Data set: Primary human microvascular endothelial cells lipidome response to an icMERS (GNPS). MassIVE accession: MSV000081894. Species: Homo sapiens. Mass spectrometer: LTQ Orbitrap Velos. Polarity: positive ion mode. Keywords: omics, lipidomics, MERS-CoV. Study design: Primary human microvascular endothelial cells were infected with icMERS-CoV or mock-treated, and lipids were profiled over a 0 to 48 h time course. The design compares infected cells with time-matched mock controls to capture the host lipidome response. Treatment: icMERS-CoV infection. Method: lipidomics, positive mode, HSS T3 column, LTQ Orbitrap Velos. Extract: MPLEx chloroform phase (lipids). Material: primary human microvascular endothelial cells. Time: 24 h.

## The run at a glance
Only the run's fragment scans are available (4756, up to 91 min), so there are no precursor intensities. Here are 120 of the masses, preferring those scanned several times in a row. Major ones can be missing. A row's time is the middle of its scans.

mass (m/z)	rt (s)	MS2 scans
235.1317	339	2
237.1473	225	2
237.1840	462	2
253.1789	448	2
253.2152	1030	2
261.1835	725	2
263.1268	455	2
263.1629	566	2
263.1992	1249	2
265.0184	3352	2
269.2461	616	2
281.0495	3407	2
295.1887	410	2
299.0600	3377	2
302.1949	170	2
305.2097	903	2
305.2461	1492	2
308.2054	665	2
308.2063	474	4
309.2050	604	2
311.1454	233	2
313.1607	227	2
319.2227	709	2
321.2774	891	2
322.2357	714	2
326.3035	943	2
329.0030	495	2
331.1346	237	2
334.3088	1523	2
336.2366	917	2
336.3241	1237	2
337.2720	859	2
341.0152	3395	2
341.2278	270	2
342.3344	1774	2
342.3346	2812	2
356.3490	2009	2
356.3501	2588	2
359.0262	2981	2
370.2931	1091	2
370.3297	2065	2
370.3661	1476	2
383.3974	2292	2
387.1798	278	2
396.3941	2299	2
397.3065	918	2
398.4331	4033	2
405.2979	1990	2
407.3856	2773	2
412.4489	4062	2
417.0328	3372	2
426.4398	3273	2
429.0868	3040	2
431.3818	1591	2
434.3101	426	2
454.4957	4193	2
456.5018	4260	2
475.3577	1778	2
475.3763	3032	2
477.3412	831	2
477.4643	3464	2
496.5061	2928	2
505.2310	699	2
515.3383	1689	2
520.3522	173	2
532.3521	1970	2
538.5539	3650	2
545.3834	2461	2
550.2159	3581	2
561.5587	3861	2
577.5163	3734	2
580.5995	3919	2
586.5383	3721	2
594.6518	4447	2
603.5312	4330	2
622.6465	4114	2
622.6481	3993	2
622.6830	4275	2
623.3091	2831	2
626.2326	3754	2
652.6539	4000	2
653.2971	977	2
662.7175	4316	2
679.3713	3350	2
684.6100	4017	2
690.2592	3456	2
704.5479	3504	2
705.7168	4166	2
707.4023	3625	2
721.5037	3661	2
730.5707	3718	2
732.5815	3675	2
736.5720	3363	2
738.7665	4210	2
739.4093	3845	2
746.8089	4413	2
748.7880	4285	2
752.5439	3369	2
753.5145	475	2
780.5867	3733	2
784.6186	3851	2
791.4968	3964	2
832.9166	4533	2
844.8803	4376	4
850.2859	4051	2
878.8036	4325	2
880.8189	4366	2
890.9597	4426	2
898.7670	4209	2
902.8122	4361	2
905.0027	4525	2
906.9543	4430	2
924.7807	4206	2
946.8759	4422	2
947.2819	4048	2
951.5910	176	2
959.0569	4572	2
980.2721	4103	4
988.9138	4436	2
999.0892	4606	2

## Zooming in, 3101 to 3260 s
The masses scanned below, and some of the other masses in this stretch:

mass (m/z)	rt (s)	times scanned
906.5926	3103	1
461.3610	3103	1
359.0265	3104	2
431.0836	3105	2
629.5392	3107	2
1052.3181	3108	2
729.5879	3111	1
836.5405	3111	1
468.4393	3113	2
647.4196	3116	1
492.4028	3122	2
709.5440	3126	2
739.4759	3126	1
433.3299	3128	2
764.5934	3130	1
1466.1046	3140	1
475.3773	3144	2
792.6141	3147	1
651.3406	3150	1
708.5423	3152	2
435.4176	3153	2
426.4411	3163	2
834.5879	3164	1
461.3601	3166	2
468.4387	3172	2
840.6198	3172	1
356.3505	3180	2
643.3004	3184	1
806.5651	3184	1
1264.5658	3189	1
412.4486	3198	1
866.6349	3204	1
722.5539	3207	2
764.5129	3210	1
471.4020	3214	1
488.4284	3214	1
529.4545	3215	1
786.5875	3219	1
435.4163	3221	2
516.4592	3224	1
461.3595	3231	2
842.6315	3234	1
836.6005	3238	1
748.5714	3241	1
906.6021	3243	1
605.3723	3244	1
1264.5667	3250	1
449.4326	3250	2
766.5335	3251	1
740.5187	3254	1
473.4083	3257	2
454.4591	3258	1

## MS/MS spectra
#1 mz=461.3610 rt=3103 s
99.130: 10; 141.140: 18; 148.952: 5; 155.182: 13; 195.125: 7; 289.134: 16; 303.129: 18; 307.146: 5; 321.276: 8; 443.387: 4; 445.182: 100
Ion formula C29H49O4+; adduct and structure open. This scan alone may not settle the call. Much of the strong signal is not assigned to this ion.

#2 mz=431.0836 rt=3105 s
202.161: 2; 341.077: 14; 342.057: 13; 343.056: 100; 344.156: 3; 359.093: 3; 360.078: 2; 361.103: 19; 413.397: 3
Ranked ion formulas (unconfirmed): C18H20KN2O8+, score 0.21.

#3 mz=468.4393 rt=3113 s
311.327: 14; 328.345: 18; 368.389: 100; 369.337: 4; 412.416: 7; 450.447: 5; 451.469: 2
Ion formula probably C29H58NO3+.

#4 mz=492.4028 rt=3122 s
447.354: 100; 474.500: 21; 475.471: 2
Ion formula probably C30H54NO4+. This scan alone may not settle the call. Much of the strong signal is not assigned to this ion.

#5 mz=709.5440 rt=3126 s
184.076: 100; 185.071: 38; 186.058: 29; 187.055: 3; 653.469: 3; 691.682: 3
Ranked ion formulas (unconfirmed): C37H78N2O8P+, score 0.14.

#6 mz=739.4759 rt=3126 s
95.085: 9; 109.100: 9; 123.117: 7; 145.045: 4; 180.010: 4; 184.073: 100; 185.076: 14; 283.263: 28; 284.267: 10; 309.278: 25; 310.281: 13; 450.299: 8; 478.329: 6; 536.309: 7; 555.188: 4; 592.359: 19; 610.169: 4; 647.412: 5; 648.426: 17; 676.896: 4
Fragments with one fitting formula: 123.117 C9H15+, 109.100 C8H13+, 95.085 C7H11+.

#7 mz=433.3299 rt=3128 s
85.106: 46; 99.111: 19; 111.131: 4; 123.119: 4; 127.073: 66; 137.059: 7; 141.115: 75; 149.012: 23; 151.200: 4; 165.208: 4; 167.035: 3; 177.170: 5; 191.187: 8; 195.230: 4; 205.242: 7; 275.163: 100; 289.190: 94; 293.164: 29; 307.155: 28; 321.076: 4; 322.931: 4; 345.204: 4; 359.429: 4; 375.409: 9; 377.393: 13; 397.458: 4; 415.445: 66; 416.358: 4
Ion formula C27H45O4+; adduct and structure open. This scan alone may not settle the call. Much of the strong signal is not assigned to this ion.

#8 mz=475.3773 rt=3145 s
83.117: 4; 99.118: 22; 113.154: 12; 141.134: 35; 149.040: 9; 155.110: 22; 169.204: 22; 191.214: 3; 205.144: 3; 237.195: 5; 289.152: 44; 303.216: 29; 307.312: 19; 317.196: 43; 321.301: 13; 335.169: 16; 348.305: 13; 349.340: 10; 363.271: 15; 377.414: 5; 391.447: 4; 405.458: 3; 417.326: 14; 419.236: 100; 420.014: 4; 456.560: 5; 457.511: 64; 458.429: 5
Ion formula probably C30H51O4+. This scan alone may not settle the call. Much of the strong signal is not assigned to this ion.

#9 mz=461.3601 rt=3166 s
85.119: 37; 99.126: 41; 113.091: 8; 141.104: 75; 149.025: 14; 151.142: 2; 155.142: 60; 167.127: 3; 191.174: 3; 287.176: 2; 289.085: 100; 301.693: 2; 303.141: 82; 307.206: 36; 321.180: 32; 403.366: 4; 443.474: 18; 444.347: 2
Ion formula C29H49O4+; adduct and structure open. This scan alone may not settle the call. Much of the strong signal is not assigned to this ion.

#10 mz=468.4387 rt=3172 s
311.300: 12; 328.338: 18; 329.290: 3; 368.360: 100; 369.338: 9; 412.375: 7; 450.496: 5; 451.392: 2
Ion formula probably C29H58NO3+. This scan alone may not settle the call. Much of the strong signal is not assigned to this ion.

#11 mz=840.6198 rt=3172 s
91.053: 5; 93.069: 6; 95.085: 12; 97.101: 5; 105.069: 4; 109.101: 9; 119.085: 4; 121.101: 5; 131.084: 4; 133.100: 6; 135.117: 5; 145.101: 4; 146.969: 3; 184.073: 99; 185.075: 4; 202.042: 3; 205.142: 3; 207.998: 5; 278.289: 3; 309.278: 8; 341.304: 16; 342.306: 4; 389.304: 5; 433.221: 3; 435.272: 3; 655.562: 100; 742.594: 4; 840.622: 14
Fragments with one fitting formula: 135.117 C10H15+, 121.101 C9H13+, 109.101 C8H13+, 95.085 C7H11+, 93.069 C7H9+.

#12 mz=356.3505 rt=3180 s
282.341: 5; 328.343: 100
Ion formula C22H46NO2+; adduct and structure open.

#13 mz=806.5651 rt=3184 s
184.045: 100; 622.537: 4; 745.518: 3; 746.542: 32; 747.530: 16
Ion formula probably C46H81NO8P+.

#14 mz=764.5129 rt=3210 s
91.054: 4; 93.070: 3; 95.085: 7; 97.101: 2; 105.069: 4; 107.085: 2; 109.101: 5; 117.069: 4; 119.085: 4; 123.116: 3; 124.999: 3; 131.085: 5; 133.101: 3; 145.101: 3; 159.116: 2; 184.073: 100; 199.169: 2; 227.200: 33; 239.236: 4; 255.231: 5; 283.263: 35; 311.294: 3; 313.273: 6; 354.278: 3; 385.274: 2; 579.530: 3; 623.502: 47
Fragments with one fitting formula: 109.101 C8H13+, 95.085 C7H11+.

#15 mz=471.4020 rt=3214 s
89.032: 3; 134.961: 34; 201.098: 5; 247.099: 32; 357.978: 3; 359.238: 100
Ion formula C28H55O5+; adduct and structure open. This scan alone may not settle the call. Much of the strong signal is not assigned to this ion.

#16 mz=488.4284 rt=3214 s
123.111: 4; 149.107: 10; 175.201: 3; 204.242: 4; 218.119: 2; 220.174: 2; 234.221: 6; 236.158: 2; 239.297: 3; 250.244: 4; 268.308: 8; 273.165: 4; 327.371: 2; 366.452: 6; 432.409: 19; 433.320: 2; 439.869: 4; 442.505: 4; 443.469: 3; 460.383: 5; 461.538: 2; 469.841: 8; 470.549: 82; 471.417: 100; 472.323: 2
Ion formula probably C28H58NO5+. This scan alone may not settle the call. Much of the strong signal is not assigned to this ion.

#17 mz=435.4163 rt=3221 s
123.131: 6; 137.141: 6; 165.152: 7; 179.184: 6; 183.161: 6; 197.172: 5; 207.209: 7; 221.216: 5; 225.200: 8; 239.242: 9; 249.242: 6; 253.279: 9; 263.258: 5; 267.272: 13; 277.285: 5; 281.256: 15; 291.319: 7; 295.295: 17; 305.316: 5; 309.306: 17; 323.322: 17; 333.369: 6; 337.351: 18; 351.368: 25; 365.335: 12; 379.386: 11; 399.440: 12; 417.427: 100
Ion formula C29H55O2+; adduct and structure open. This scan alone may not settle the call. Much of the strong signal is not assigned to this ion.

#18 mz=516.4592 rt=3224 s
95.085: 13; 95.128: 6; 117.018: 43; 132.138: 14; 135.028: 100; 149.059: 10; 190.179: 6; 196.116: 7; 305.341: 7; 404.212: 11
Ion formula probably C30H62NO5+.
Peaks: 95.085: C7H11+ | 117.018: C4H5O4+ | 132.138: C7H18NO+ | 135.028: C4H7O5+ | 149.059: C9H9O2+ | 190.179: C10H24NO2+ | 196.116: C7H18NO5+
Candidates for C30H58O5 [M+NH4]+, with the chance of each: 12% tridecyl 2-(2-oxo-2-tridecoxyethoxy)acetate, CCCCCCCCCCCCCOC(=O)COCC(=O)OCCCCCCCCCCCCC | 4% ditridecyl 2-hydroxybutanedioate, CCCCCCCCCCCCCOC(=O)CC(O)C(=O)OCCCCCCCCCCCCC | 4% bis(11-methyldodecyl) 2-hydroxybutanedioate, CC(C)CCCCCCCCCCOC(=O)CC(O)C(=O)OCCCCCCCCCCC(C)C | 80% other

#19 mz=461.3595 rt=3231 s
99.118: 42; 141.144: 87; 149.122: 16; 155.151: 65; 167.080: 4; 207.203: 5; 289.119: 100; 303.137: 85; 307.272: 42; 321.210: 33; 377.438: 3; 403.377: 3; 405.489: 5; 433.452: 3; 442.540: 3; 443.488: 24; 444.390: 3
Ion formula C29H49O4+; adduct and structure open. This scan alone may not settle the call. Much of the strong signal is not assigned to this ion.

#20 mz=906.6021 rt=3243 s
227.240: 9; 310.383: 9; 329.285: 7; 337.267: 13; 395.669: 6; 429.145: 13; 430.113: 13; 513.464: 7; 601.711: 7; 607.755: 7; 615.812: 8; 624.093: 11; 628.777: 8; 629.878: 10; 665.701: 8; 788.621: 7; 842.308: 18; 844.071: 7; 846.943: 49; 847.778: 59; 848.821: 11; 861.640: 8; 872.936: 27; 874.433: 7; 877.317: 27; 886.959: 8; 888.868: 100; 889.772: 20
Ion formula probably C47H89NO13P+. Much of the strong signal is not assigned to this ion.

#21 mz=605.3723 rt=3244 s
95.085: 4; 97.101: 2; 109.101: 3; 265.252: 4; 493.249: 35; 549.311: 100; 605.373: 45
Neutral losses: C4H8 to 549.311. Ranked ion formulas (unconfirmed): C38H54O4P+, score 0.46; C27H57O14+, score 0.37; C28H53N4O10+, score 0.12.

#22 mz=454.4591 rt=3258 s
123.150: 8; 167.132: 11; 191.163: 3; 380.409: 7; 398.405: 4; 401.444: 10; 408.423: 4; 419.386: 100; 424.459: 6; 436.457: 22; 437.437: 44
Ion formula probably C29H60NO2+. This scan alone may not settle the call. Much of the strong signal is not assigned to this ion.

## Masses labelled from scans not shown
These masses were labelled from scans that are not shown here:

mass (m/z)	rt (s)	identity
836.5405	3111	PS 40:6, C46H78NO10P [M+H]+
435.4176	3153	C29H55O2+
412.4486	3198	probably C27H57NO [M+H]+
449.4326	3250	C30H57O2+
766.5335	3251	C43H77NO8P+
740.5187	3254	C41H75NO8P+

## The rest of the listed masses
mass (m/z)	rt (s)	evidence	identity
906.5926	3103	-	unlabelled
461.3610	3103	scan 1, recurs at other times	probably C29H49O4+ (the spectrum may be mixed) (perhaps background, or a peak's tail)
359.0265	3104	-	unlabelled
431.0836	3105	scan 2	unlabelled
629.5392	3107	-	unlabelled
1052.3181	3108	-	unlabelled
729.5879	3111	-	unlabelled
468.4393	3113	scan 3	tentatively C29H58NO3+
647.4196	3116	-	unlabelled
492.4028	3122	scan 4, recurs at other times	tentatively C30H54NO4+ (the spectrum may be mixed) (perhaps background, or a peak's tail)
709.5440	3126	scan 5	unlabelled
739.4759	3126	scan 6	unlabelled
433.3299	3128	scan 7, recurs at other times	probably C27H45O4+ (the spectrum may be mixed) (perhaps background, or a peak's tail)
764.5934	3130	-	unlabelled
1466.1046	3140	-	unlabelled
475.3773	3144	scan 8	tentatively C30H51O4+ (the spectrum may be mixed)
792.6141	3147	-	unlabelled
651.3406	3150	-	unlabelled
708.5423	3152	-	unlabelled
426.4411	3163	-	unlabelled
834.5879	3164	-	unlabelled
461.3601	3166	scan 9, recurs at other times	probably C29H49O4+ (the spectrum may be mixed) (perhaps background, or a peak's tail)
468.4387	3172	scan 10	tentatively C29H58NO3+ (the spectrum may be mixed)
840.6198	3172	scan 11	unlabelled
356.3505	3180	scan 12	probably C22H46NO2+
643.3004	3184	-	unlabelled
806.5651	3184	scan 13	tentatively C46H81NO8P+
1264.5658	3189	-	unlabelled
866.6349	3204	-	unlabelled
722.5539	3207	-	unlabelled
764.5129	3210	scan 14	unlabelled
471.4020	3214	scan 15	probably C28H55O5+ (the spectrum may be mixed)
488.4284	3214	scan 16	tentatively C28H58NO5+ (the spectrum may be mixed)
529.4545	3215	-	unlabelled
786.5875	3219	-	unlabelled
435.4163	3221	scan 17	probably C29H55O2+ (the spectrum may be mixed)
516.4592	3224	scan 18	tentatively C30H62NO5+
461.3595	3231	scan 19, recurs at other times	probably C29H49O4+ (the spectrum may be mixed) (perhaps background, or a peak's tail)
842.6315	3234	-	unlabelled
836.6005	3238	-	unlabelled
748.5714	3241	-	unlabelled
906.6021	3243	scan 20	tentatively C47H89NO13P+ (the spectrum may be mixed)
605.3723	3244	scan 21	unlabelled
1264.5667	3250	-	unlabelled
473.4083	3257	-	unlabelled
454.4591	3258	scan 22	tentatively C29H60NO2+ (the spectrum may be mixed)